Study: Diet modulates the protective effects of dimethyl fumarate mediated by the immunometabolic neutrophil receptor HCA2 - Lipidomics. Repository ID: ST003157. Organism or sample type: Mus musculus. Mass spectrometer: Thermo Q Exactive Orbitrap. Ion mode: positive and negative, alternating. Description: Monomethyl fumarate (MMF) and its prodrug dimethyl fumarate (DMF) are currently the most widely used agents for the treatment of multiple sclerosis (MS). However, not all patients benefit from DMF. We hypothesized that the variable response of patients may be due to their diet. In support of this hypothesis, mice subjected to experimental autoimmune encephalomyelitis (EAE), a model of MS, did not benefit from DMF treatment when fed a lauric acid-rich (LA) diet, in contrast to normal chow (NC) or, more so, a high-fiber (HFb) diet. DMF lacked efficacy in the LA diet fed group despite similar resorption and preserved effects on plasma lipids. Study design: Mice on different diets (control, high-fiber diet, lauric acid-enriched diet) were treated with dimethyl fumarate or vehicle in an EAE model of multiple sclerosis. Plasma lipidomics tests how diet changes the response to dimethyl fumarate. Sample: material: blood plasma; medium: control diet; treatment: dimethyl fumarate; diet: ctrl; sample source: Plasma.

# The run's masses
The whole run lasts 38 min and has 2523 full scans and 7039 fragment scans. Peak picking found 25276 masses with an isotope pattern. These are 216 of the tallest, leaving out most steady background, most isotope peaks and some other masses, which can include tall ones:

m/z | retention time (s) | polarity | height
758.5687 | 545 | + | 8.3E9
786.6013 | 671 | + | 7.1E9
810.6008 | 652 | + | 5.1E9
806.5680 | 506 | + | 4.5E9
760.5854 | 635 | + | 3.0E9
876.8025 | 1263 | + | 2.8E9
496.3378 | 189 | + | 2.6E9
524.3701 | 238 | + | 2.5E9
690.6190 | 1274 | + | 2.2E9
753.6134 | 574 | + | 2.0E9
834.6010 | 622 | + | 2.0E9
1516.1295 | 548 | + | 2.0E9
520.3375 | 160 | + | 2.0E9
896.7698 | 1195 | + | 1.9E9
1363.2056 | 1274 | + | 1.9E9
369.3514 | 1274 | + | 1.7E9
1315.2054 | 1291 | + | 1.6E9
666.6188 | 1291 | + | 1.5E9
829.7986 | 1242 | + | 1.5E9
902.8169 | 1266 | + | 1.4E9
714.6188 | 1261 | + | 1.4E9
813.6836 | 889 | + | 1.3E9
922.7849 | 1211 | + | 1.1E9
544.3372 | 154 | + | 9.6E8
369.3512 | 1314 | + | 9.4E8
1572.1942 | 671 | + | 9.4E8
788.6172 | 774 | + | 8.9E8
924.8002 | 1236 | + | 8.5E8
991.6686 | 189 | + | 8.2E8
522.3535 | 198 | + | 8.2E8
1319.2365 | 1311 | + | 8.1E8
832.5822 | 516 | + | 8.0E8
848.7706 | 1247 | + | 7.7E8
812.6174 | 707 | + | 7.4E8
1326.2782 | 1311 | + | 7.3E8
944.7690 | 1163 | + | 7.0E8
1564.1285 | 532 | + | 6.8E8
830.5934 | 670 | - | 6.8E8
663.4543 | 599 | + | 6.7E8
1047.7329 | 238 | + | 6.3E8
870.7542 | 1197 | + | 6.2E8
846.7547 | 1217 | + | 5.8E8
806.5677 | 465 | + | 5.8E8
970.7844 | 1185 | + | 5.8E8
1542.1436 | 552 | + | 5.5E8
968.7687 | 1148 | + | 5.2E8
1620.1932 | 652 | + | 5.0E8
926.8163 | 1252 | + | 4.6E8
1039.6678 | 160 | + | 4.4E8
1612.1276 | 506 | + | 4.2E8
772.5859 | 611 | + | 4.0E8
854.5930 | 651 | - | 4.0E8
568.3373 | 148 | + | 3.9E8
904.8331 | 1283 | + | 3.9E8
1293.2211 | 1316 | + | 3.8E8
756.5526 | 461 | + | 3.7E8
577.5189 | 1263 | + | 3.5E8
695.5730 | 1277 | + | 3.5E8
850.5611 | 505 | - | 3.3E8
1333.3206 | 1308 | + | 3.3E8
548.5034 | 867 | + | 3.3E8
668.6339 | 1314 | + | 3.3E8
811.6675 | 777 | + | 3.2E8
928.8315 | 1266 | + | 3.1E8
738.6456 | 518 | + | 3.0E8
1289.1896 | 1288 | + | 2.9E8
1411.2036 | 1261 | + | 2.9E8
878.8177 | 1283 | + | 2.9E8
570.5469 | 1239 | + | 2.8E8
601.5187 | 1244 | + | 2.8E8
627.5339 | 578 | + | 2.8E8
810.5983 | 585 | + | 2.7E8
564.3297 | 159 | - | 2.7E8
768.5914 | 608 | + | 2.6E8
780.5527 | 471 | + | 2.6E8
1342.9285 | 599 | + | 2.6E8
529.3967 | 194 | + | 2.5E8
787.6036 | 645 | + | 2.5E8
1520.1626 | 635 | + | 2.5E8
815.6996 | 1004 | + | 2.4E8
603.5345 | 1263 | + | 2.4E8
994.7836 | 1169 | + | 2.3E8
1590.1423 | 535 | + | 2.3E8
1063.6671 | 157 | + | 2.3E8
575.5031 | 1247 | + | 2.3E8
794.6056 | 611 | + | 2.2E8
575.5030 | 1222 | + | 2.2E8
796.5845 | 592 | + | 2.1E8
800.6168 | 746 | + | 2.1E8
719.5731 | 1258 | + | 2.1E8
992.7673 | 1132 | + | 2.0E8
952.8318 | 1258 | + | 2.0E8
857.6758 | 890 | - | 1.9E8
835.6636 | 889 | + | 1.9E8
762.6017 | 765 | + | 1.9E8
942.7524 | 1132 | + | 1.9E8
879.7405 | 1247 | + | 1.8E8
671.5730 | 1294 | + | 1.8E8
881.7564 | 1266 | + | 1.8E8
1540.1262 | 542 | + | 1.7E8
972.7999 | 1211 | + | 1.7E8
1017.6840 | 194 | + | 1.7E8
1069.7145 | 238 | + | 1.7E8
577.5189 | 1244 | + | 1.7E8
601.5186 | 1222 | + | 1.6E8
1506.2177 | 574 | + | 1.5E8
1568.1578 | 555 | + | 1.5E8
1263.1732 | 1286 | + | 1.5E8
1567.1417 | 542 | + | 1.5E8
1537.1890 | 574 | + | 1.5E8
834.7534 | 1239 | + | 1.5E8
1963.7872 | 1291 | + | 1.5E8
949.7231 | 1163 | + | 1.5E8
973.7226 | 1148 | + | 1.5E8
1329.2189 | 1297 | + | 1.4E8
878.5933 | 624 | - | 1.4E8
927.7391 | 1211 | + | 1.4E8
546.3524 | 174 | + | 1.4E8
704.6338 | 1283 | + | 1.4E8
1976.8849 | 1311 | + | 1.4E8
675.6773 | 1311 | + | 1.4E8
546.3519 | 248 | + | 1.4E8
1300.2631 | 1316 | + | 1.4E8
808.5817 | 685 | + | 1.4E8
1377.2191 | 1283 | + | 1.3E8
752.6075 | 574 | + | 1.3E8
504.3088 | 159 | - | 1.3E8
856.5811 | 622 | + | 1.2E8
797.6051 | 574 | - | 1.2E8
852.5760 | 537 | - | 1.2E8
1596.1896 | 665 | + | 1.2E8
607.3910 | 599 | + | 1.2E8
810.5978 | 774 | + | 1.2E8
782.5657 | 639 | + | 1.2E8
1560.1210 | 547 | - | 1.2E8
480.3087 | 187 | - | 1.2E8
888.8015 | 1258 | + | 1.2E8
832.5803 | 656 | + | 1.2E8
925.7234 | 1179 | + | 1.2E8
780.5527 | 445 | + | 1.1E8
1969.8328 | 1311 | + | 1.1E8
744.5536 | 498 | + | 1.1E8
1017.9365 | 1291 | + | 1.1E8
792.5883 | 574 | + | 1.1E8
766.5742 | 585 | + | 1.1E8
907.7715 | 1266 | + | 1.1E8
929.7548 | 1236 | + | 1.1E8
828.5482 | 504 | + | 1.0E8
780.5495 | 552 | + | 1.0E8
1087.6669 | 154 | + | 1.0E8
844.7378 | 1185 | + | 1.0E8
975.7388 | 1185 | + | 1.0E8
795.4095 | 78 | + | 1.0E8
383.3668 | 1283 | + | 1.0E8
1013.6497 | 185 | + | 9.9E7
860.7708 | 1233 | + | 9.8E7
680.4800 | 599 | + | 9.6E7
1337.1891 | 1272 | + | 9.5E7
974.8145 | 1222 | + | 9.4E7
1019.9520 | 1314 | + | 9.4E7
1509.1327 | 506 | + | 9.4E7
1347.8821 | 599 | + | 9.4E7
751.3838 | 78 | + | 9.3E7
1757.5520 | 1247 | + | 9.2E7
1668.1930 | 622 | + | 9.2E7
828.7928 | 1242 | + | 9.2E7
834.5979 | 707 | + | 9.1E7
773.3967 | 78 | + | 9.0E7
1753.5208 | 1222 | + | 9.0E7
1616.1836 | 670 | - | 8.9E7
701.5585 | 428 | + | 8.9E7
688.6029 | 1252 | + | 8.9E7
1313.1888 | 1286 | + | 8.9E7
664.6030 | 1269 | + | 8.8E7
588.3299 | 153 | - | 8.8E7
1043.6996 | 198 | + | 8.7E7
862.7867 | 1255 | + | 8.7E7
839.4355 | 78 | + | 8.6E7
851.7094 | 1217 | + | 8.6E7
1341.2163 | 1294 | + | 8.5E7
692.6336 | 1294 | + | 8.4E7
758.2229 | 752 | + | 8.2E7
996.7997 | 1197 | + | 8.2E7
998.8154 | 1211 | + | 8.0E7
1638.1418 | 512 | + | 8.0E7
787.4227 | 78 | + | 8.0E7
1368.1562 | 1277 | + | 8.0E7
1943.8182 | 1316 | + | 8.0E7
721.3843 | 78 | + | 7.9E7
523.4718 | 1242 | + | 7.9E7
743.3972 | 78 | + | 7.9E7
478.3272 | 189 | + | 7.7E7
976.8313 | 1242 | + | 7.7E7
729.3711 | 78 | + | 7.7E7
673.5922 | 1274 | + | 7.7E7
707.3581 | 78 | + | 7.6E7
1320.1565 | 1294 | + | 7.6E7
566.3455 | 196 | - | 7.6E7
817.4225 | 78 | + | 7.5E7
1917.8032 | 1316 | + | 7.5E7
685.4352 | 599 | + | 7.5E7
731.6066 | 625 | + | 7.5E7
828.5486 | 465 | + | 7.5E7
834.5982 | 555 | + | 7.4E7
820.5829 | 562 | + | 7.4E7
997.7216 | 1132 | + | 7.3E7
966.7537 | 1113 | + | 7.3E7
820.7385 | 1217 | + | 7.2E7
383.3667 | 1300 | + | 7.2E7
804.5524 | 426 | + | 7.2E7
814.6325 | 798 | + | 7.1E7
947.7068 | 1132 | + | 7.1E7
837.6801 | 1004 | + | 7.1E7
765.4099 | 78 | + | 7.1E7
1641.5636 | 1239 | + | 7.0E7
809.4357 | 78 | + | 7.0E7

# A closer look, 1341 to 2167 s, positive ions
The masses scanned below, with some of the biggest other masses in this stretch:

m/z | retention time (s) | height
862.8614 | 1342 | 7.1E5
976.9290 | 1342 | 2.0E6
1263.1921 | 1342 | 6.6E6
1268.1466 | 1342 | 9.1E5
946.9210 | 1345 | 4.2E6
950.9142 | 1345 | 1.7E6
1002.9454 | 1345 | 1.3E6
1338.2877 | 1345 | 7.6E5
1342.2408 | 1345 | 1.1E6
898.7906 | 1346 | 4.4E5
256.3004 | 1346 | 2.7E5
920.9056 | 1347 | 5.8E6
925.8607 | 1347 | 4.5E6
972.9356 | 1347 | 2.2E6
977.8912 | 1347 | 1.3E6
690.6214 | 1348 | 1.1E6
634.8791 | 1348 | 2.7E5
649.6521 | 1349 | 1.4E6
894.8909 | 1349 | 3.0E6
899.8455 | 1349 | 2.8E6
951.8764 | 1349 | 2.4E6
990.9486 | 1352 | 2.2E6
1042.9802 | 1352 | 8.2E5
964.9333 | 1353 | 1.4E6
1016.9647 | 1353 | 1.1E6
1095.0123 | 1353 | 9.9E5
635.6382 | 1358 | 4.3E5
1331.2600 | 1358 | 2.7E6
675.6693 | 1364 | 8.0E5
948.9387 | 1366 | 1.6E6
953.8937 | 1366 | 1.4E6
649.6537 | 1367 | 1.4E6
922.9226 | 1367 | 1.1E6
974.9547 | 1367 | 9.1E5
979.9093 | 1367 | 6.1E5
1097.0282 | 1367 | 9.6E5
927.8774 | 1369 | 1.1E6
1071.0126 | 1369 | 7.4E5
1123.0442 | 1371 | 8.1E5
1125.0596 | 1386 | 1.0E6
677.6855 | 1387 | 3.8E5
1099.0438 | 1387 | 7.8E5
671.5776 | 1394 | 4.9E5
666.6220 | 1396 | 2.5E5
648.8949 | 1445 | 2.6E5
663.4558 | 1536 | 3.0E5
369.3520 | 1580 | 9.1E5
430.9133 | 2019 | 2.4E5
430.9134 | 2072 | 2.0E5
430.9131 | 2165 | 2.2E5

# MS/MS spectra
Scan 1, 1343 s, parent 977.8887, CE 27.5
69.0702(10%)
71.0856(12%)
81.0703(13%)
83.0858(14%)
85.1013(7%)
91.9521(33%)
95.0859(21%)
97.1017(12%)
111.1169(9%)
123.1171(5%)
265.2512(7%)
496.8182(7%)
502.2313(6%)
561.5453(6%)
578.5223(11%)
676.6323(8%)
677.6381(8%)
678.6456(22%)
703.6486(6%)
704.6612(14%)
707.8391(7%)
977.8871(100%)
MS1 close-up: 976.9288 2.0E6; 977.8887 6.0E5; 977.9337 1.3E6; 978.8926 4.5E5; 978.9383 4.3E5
Low-mass fragments fit 123.1171 C9H15+, 111.1169 C8H15+, 97.1017 C7H13+, 95.0859 C7H11+, 85.1013 C6H13+, 83.0858 C6H11+, 81.0703 C6H9+, 71.0856 C5H11+, 69.0702 C5H9+. The spectrum may be mixed.

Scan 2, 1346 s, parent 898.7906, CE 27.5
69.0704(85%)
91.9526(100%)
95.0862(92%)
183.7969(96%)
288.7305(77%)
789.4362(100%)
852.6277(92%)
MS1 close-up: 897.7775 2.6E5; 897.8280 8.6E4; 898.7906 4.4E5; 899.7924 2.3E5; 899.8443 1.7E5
The ion is C57H104NO6+. A better scan would help confirm this. Much of the strong signal is not assigned to this ion.

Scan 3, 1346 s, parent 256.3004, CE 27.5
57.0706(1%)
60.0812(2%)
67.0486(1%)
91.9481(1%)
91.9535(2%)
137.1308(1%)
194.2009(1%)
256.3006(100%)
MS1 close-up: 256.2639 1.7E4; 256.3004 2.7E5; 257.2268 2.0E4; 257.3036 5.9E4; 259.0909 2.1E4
Likely Trimethyltetradecylammonium, CCCCCCCCCCCCCC[N+](C)(C)C or a close isomer (C17H38N, [M]+).

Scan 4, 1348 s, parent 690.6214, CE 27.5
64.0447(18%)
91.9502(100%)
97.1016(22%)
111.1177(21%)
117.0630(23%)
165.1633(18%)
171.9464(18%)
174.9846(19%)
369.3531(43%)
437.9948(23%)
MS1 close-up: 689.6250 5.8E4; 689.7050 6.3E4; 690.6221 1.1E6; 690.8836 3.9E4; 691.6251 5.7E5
Best ion formula, uncertain: C47H80NO2+. Much of the strong signal is not assigned to this ion.

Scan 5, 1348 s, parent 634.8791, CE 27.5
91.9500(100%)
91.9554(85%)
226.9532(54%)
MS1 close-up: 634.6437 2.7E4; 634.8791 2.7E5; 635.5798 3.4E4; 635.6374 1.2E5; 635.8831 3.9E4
Likely salt cluster ion.

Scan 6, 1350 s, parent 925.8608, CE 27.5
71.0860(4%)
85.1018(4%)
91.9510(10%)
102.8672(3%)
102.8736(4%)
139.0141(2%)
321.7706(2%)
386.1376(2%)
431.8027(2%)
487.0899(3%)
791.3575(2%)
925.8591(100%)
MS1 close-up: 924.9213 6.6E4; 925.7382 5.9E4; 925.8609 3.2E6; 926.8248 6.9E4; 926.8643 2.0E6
Low-mass fragments fit 139.0141 C5H3N2O3+, 85.1018 C6H13+, 71.0860 C5H11+.

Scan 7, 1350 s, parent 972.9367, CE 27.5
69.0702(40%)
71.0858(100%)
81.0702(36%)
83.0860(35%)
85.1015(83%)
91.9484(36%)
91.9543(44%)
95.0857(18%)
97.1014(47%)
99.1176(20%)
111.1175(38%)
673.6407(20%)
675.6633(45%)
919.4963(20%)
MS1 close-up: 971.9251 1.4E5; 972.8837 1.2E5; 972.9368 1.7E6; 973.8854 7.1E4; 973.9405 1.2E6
Low-mass fragments fit 111.1175 C8H15+, 99.1176 C7H15+, 97.1014 C7H13+, 95.0857 C7H11+, 85.1015 C6H13+, 83.0860 C6H11+, 81.0702 C6H9+, 71.0858 C5H11+, 69.0702 C5H9+.

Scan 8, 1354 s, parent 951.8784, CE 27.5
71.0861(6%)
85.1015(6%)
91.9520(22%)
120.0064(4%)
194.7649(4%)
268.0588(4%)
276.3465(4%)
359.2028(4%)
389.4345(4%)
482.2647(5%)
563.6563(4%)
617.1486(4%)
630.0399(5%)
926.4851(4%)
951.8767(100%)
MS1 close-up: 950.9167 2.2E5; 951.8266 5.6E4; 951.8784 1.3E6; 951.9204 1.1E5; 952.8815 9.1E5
Low-mass fragments fit 85.1015 C6H13+, 71.0861 C5H11+.

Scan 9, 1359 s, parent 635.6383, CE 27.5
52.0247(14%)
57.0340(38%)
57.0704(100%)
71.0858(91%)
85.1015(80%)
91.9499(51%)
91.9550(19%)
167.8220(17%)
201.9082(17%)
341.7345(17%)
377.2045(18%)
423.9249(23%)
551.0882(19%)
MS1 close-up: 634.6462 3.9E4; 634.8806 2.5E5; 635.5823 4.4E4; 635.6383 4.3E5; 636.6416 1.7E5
Low-mass fragments fit 85.1015 C6H13+, 71.0858 C5H11+, 57.0704 C4H9+, 57.0340 C3H5O+.

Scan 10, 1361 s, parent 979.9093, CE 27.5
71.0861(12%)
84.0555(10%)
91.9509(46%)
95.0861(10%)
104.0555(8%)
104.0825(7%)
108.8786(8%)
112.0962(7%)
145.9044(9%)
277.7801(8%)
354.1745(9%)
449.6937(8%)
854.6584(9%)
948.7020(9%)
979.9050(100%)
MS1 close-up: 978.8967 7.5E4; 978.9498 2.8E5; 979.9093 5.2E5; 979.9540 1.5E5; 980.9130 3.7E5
Low-mass fragments fit 104.0825 C3H10N3O+, 95.0861 C7H11+, 84.0555 C3H6N3+, 71.0861 C5H11+.

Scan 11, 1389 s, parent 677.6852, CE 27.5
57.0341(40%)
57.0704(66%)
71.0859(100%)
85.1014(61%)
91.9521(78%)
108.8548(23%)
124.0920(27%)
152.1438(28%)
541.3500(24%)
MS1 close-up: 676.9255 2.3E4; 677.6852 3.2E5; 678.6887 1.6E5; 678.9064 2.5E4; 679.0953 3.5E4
Low-mass fragments fit 152.1438 C10H18N+, 85.1014 C6H13+, 71.0859 C5H11+, 57.0704 C4H9+, 57.0341 C3H5O+.

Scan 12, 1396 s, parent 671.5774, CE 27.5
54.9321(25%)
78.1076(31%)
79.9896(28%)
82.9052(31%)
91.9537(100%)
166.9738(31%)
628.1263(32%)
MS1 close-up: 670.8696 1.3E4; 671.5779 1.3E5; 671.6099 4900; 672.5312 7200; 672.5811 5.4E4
Likely inorganic or metal-containing ion.

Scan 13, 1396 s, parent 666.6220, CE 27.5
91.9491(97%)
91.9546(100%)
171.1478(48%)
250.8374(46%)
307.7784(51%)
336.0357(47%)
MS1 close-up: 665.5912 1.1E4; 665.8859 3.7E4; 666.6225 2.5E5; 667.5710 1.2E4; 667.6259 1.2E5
Likely inorganic or metal-containing ion.

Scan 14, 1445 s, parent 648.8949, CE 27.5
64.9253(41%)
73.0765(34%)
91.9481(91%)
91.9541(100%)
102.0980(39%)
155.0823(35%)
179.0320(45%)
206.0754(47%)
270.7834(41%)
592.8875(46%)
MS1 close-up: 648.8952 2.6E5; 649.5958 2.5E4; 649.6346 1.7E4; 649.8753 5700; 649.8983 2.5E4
Likely inorganic or metal-containing ion. A better scan would help confirm this.

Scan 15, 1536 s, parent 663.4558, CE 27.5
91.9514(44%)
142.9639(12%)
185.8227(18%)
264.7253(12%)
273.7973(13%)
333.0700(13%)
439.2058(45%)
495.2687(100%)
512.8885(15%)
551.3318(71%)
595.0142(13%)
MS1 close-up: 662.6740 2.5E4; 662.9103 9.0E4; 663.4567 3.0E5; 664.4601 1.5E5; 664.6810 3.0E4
Tentatively Tris(2,4-di-tert-butylphenyl)phosphate, CC(C)(C)c1ccc(OP(=O)(Oc2ccc(C(C)(C)C)cc2C(C)(C)C)Oc2ccc(C(C)(C)C)cc2C(C)(C)C)c(C(C)(C)C)c1 (C42H63O4P, [M+H]+). A better scan would help confirm this.
Ranked candidates for C42H63O4P [M+H]+: 0.64 Tris(2,4-di-tert-butylphenyl)phosphate, CC(C)(C)c1ccc(OP(=O)(Oc2ccc(C(C)(C)C)cc2C(C)(C)C)Oc2ccc(C(C)(C)C)cc2C(C)(C)C)c(C(C)(C)C)c1 | 0.06 tris(3,5-ditert-butylphenyl) phosphate, CC(C)(C)c1cc(OP(=O)(Oc2cc(C(C)(C)C)cc(C(C)(C)C)c2)Oc2cc(C(C)(C)C)cc(C(C)(C)C)c2)cc(C(C)(C)C)c1 | 0.30 none of these
Peaks: 551.3318: C34H48O4P+ | 495.2687: C30H40O4P+ | 439.2058: C26H32O4P+

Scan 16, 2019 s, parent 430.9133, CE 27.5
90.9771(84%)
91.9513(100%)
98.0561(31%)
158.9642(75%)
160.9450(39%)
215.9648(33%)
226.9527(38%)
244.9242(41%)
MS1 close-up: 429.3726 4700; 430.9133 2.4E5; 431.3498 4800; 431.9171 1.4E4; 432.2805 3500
Likely salt cluster ion.

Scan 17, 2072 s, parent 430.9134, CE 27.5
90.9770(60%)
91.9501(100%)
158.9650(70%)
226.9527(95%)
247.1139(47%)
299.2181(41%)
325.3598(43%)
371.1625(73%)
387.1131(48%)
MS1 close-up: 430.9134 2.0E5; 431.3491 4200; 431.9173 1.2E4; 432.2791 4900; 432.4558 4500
Likely salt cluster ion.

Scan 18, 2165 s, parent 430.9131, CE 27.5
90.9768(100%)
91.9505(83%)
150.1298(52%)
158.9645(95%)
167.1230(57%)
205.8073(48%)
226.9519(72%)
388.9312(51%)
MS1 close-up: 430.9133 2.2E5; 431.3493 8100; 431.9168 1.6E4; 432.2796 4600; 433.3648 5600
Likely salt cluster ion.

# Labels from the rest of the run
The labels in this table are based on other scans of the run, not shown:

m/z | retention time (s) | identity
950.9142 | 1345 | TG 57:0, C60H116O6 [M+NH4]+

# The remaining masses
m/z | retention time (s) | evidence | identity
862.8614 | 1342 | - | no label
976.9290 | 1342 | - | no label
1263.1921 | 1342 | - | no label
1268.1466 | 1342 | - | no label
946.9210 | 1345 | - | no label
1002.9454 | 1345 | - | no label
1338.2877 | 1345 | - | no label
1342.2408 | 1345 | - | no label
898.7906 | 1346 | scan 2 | probably C57H104NO6+ (the spectrum may be mixed)
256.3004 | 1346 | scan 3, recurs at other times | likely Trimethyltetradecylammonium or an isomer, C17H38N [M]+, usually a lab contaminant (perhaps background, or a peak's tail)
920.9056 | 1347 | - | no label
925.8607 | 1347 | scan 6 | no label
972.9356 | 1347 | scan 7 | no label
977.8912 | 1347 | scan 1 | no label
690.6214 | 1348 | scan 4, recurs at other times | tentatively C47H80NO2+ (the spectrum may be mixed) (perhaps background, or a peak's tail)
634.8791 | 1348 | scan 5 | probably a salt cluster ion
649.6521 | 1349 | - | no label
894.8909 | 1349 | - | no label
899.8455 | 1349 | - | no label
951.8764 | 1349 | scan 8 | no label
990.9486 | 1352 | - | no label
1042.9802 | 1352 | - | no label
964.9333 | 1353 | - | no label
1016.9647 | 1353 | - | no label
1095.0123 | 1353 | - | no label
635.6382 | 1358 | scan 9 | no label
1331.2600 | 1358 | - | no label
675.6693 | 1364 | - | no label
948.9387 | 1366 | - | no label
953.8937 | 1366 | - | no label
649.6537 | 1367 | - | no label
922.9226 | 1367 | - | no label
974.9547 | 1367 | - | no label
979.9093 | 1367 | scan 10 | no label
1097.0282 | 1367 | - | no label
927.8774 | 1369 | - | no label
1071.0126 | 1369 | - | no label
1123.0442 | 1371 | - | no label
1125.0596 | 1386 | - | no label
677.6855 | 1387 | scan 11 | no label
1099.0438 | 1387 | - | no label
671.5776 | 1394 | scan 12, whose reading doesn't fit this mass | no label
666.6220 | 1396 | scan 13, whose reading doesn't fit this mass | no label
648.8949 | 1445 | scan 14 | probably an inorganic or metal-containing ion
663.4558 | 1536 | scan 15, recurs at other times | tentatively Tris(2,4-di-tert-butylphenyl)phosphate, C42H63O4P [M+H]+, usually a lab contaminant (perhaps background, or a peak's tail)
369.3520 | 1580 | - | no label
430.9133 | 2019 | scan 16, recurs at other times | probably a salt cluster ion (perhaps background, or a peak's tail)
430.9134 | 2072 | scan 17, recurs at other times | probably a salt cluster ion (perhaps background, or a peak's tail)
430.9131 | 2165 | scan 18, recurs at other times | probably a salt cluster ion (perhaps background, or a peak's tail)